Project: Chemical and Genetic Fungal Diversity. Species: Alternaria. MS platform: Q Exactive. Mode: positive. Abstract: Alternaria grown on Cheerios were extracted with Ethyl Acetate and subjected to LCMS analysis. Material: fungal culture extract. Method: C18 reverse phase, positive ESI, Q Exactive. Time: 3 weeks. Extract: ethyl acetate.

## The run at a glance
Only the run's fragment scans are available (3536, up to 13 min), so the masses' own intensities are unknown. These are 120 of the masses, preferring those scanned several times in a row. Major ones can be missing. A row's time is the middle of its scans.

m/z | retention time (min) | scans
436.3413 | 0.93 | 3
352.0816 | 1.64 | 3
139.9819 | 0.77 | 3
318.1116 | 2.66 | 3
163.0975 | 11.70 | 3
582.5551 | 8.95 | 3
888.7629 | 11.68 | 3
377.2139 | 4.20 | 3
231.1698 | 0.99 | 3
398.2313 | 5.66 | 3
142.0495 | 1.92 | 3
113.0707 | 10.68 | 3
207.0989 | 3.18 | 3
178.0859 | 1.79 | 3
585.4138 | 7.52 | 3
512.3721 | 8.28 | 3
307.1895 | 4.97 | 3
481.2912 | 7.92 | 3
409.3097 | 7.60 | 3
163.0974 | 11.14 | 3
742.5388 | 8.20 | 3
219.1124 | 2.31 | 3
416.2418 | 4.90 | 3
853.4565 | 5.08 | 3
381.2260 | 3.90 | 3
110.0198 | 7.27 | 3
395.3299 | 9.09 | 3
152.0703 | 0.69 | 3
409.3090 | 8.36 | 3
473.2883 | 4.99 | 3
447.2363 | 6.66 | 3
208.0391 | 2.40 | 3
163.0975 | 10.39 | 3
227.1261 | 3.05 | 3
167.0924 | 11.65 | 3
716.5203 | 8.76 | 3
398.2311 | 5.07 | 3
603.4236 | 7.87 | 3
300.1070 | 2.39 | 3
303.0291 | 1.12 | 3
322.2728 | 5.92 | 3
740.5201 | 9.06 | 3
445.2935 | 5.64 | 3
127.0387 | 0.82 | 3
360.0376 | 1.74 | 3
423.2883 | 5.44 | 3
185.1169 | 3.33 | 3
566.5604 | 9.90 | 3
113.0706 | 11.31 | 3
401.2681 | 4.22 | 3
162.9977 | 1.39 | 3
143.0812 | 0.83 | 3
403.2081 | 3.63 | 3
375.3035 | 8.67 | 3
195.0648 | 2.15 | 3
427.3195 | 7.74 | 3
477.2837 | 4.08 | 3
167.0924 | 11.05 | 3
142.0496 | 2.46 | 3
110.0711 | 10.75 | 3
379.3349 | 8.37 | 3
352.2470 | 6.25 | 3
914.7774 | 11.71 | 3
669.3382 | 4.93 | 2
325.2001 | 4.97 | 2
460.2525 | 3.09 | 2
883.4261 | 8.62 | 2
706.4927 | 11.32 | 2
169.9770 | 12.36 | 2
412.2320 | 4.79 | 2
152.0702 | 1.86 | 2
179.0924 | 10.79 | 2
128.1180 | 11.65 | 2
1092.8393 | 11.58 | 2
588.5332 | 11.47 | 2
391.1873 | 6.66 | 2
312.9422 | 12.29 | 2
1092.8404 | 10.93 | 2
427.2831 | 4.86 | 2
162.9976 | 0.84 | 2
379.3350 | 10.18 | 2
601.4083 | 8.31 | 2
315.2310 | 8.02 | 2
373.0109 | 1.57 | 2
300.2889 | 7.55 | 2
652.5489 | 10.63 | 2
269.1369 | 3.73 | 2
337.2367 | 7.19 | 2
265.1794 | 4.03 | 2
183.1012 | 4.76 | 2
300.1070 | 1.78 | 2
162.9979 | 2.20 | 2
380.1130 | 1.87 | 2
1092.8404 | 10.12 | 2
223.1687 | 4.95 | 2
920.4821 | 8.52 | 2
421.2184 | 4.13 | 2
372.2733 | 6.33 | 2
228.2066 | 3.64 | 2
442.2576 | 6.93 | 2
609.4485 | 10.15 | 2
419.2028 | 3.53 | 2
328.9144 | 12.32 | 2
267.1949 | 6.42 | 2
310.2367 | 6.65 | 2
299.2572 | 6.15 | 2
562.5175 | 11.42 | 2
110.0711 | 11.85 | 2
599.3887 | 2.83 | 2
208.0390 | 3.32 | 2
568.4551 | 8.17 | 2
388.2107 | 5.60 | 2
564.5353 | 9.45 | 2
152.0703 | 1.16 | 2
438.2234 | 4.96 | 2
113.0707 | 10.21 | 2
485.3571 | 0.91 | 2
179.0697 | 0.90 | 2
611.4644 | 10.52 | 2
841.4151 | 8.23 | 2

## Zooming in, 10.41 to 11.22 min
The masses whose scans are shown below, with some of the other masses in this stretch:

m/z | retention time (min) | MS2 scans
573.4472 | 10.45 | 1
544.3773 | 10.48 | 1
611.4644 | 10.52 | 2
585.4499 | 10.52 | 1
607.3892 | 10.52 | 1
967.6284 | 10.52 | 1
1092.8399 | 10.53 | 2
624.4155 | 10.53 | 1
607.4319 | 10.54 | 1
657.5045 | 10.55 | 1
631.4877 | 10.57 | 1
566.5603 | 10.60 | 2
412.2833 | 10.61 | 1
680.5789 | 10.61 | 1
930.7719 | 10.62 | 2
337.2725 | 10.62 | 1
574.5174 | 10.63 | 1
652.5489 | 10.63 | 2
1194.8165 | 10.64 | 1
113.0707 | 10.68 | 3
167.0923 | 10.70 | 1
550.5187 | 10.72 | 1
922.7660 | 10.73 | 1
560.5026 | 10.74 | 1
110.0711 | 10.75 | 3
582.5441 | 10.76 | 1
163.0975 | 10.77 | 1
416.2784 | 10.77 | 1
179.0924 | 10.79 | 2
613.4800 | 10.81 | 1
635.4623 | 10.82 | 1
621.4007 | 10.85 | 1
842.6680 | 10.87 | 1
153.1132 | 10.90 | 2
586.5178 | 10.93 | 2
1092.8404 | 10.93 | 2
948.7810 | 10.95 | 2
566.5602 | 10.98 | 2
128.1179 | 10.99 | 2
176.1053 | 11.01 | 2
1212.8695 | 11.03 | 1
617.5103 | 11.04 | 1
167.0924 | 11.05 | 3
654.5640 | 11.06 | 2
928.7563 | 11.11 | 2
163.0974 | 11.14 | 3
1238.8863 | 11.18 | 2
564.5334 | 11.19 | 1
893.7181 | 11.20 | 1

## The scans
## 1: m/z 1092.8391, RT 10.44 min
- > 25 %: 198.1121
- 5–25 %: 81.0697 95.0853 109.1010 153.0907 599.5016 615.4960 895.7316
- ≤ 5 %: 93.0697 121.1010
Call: Small ions: 153.0907 C9H13O2+, 109.1010 C8H13+, 95.0853 C7H11+, 81.0697 C6H9+. No confident formula. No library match.

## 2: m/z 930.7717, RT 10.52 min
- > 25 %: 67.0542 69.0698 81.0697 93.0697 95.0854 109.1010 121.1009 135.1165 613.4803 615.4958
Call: Ion C57H104NO8+, likely [M+NH4]+ of C57H100O8; structure open.
Assigned peaks:
  67.0542 = C5H7+
  69.0698 = C5H9+
  81.0697 = C6H9+
  93.0697 = C7H9+
  95.0854 = C7H11+
  109.1010 = C8H13+
  135.1165 = C10H15+
  613.4803 = C39H65O5+
  615.4958 = C39H67O5+

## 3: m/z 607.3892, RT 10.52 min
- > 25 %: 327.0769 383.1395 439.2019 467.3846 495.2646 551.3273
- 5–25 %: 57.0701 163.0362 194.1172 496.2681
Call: Ion C38H56O4P+, likely [M+H]+ of C38H55O4P; structure open. Class: Organic phosphoric acids and derivatives. A better scan would help confirm this.
Assigned peaks:
  57.0701 = C4H9+
  327.0769 = C18H16O4P+
  383.1395 = C22H24O4P+
  439.2019 = C26H32O4P+
  495.2646 = C30H40O4P+
  551.3273 = C34H48O4P+ (loss of C4H8)
Possible structures for C38H55O4P [M+H]+ (probability):
  CC(C)(C)c1ccc(OP(=O)(Oc2ccc(C(C)(C)C)cc2C(C)(C)C)Oc2ccc(C(C)(C)C)cc2C(C)(C)C)cc1 (in silico) (0.14)
  other (0.86)

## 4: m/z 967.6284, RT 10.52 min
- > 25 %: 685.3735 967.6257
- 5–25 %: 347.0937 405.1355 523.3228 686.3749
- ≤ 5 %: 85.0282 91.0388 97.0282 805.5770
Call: Mass differences fit C6H10O5 to 805.5770. Small ions: 97.0282 C5H5O2+, 91.0388 C3H7O3+, 85.0282 C4H5O2+. No confident formula. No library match.

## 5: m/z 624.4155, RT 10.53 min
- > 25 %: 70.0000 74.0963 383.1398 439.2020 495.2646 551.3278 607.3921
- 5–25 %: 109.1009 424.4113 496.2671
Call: Comes out with scan 3, and the two masses fit one molecule, C38H55O4P, as [M+H]+ there and [M+NH4]+ here. So this ion is probably C38H59NO4P+.
Assigned peaks:
  109.1009 = C8H13+
  383.1398 = C22H24O4P+
  439.2020 = C26H32O4P+
  495.2646 = C30H40O4P+
  551.3278 = C34H48O4P+ (loss of C4H11N)

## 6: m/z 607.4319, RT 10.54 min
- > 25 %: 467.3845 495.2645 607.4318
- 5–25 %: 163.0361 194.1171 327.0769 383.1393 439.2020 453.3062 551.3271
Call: Tentative composition C37H60NaO5+. A better scan would help confirm this.

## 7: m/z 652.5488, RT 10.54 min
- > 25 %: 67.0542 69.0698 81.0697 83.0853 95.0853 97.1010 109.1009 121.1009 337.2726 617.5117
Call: Tentative composition C39H74NO6+.
Assigned peaks:
  67.0542 = C5H7+
  69.0698 = C5H9+
  81.0697 = C6H9+
  83.0853 = C6H11+
  95.0853 = C7H11+
  97.1010 = C7H13+
  109.1009 = C8H13+
  337.2726 = C21H37O3+
  617.5117 = C39H69O5+ (loss of H2O + NH3)

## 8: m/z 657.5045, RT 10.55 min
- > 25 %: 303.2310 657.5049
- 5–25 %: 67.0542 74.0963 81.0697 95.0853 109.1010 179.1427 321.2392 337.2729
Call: Tentative composition C39H70NaO6+.
Assigned peaks:
  67.0542 = C5H7+
  81.0697 = C6H9+
  95.0853 = C7H11+
  109.1010 = C8H13+
  179.1427 = C12H19O+
  303.2310 = C20H31O2+
  321.2392 = C18H34NaO3+
  337.2729 = C21H37O3+
  657.5049 = C39H70NaO6+ precursor

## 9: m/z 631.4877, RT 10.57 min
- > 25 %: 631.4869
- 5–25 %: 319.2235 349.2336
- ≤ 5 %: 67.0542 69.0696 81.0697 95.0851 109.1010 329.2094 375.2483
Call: Tentative composition C37H68NaO6+.
Assigned peaks:
  67.0542 = C5H7+
  69.0696 = C5H9+
  81.0697 = C6H9+
  95.0851 = C7H11+
  109.1010 = C8H13+
  319.2235 = C18H32NaO3+
  329.2094 = C21H29O3+
  349.2336 = C19H34NaO4+
  631.4869 = C37H68NaO6+ precursor

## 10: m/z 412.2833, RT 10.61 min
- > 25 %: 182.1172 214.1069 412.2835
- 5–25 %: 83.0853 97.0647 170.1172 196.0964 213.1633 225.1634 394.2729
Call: The ion is C26H38NO3+. Class: Prenol lipids.
Assigned peaks:
  83.0853 = C6H11+
  97.0647 = C6H9O+
  170.1172 = C9H16NO2+
  182.1172 = C10H16NO2+
  196.0964 = C10H14NO3+
  213.1633 = C16H21+
  225.1634 = C17H21+
  394.2729 = C26H36NO2+ (loss of H2O)
  412.2835 = C26H38NO3+ precursor

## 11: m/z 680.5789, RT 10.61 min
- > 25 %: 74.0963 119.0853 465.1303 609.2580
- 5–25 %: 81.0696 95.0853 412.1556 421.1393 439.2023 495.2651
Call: Tentative composition C41H78NO6+. A better scan would help confirm this. Some main peaks are unassigned, so the spectrum may be mixed.

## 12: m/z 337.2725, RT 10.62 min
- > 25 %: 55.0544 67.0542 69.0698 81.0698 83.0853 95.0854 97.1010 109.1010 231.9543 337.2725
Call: A weak lead: MG 18:2, C21H38O4, [M+H-H2O]+.
Assigned peaks:
  55.0544 = C4H7+
  67.0542 = C5H7+
  69.0698 = C5H9+
  81.0698 = C6H9+
  83.0853 = C6H11+
  95.0854 = C7H11+
  97.1010 = C7H13+
  109.1010 = C8H13+
  337.2725 = C21H37O3+ precursor

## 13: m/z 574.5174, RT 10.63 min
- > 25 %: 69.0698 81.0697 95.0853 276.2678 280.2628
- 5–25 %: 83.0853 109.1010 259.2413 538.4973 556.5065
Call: Probably Cer 37:4;O2, C37H67NO3, as [M+H]+.
Assigned peaks:
  69.0698 = C5H9+
  81.0697 = C6H9+
  83.0853 = C6H11+
  95.0853 = C7H11+
  109.1010 = C8H13+
  259.2413 = C19H31+
  276.2678 = C19H34N+
  280.2628 = C18H34NO+
  538.4973 = C37H64NO+ (loss of 2 H2O)
  556.5065 = C37H66NO2+ (loss of H2O)

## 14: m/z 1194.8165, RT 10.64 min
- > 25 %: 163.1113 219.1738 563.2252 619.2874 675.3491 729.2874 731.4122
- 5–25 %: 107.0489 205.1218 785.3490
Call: Likely Antioxidant 1010, CC(C)(C)c1cc(CCC(=O)OCC(COC(=O)CCc2cc(C(C)(C)C)c(O)c(C(C)(C)C)c2)(COC(=O)CCc2cc(C(C)(C)C)c(O)c(C(C)(C)C)c2)COC(=O)CCc2cc(C(C)(C)C)c(O)c(C(C)(C)C)c2)cc(C(C)(C)C)c1O (C73H108O12, [M+NH4]+).
Assigned peaks:
  107.0489 = C7H7O+ hydroxybenzyl
  163.1113 = C11H15O+
  205.1218 = C13H17O2+
  219.1738 = C15H23O+
  675.3491 = C40H51O9+
  729.2874 = C41H45O12+
  731.4122 = C44H59O9+
  785.3490 = C45H53O12+
Possible structures for C73H108O12 [M+NH4]+ (probability):
  Antioxidant 1010, CC(C)(C)c1cc(CCC(=O)OCC(COC(=O)CCc2cc(C(C)(C)C)c(O)c(C(C)(C)C)c2)(COC(=O)CCc2cc(C(C)(C)C)c(O)c(C(C)(C)C)c2)COC(=O)CCc2cc(C(C)(C)C)c(O)c(C(C)(C)C)c2)cc(C(C)(C)C)c1O (0.84)
  other (0.16)

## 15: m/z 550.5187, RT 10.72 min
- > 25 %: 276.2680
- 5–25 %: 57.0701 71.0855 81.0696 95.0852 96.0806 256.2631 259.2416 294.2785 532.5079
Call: [M+H]+ of Cer 35:2;O2, C35H67NO3.
Assigned peaks:
  57.0701 = C4H9+
  71.0855 = C5H11+
  81.0696 = C6H9+
  95.0852 = C7H11+
  96.0806 = C6H10N+
  256.2631 = C16H34NO+
  259.2416 = C19H31+
  276.2680 = C19H34N+
  294.2785 = C19H36NO+
  532.5079 = C35H66NO2+ (loss of H2O)

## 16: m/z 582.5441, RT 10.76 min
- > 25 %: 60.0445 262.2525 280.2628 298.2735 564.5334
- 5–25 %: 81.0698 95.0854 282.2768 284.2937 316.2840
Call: The ion is C36H72NO4+.
Assigned peaks:
  60.0445 = C2H6NO+
  81.0698 = C6H9+
  95.0854 = C7H11+
  262.2525 = C18H32N+
  280.2628 = C18H34NO+
  284.2937 = C18H38NO+
  298.2735 = C18H36NO2+
  316.2840 = C18H38NO3+
  564.5334 = C36H70NO3+ (loss of H2O)

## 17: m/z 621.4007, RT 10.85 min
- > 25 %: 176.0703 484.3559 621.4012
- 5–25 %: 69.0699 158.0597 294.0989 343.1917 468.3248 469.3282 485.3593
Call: Small ions: 69.0699 C5H9+. No confident formula. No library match.

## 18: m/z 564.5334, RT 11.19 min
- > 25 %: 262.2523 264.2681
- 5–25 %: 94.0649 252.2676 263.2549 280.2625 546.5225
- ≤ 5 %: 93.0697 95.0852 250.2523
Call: ceramide; Cer 36:2;O2; C36H69NO3; [M+H]+.
Assigned peaks:
  93.0697 = C7H9+
  94.0649 = C6H8N+
  95.0852 = C7H11+
  250.2523 = C17H32N+
  252.2676 = C17H34N+
  262.2523 = C18H32N+
  264.2681 = C18H34N+
  280.2625 = C18H34NO+
  546.5225 = C36H68NO2+ (loss of H2O)

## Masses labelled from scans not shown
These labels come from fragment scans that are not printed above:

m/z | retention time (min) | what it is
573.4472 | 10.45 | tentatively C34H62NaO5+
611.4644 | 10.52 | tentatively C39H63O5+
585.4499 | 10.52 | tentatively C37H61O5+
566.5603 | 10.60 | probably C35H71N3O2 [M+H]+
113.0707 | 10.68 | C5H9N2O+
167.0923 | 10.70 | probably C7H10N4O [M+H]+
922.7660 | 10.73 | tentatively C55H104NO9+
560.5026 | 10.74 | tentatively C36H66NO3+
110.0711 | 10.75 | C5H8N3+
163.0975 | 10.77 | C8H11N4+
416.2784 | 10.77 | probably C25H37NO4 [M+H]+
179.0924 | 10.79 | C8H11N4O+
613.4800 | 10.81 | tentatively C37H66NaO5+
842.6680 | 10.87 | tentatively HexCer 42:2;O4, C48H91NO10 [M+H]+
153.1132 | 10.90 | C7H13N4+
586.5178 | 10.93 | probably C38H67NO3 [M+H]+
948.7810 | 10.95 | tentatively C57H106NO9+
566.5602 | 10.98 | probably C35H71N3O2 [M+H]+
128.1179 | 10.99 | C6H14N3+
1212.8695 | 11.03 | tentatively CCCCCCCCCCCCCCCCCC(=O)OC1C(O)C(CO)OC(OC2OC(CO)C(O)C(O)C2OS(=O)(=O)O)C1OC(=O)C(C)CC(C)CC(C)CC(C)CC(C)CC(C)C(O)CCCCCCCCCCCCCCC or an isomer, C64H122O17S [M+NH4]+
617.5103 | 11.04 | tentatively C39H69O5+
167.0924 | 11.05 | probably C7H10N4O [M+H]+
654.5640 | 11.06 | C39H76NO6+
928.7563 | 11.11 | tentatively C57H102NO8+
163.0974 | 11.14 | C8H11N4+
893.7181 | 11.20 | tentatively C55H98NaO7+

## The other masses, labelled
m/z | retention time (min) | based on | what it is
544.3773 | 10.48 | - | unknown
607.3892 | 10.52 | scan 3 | probably C38H55O4P [M+H]+
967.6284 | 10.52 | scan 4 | unknown
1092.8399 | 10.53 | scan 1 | unknown
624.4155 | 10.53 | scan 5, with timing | probably [M+NH4]+ of the molecule that gives 607.3892 (C38H55O4P)
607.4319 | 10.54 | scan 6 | tentatively C37H60NaO5+
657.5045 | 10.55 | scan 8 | tentatively C39H70NaO6+
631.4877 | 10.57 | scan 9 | tentatively C37H68NaO6+
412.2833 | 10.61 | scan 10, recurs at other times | C26H38NO3+ (perhaps background, or a peak's tail)
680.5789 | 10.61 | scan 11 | tentatively C41H78NO6+ (the spectrum may be mixed)
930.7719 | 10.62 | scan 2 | probably C57H100O8 [M+NH4]+
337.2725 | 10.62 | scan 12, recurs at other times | tentatively MG 18:2, C21H38O4 [M+H-H2O]+ (perhaps background, or a peak's tail)
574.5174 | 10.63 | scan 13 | likely Cer 37:4;O2, C37H67NO3 [M+H]+
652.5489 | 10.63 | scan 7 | tentatively C39H74NO6+
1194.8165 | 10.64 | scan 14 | likely Antioxidant 1010, C73H108O12 [M+NH4]+, usually a lab contaminant
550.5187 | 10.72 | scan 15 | Cer 35:2;O2, C35H67NO3 [M+H]+
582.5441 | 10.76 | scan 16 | C36H72NO4+
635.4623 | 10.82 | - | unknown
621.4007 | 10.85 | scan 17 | unknown
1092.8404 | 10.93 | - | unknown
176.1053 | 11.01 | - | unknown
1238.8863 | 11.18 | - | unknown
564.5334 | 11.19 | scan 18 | Cer 36:2;O2, C36H69NO3 [M+H]+

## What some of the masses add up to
- At 10.52 min, 2 masses probably come from one molecule, C38H55O4P: 607.3892 [M+H]+ and 624.4155 [M+NH4]+.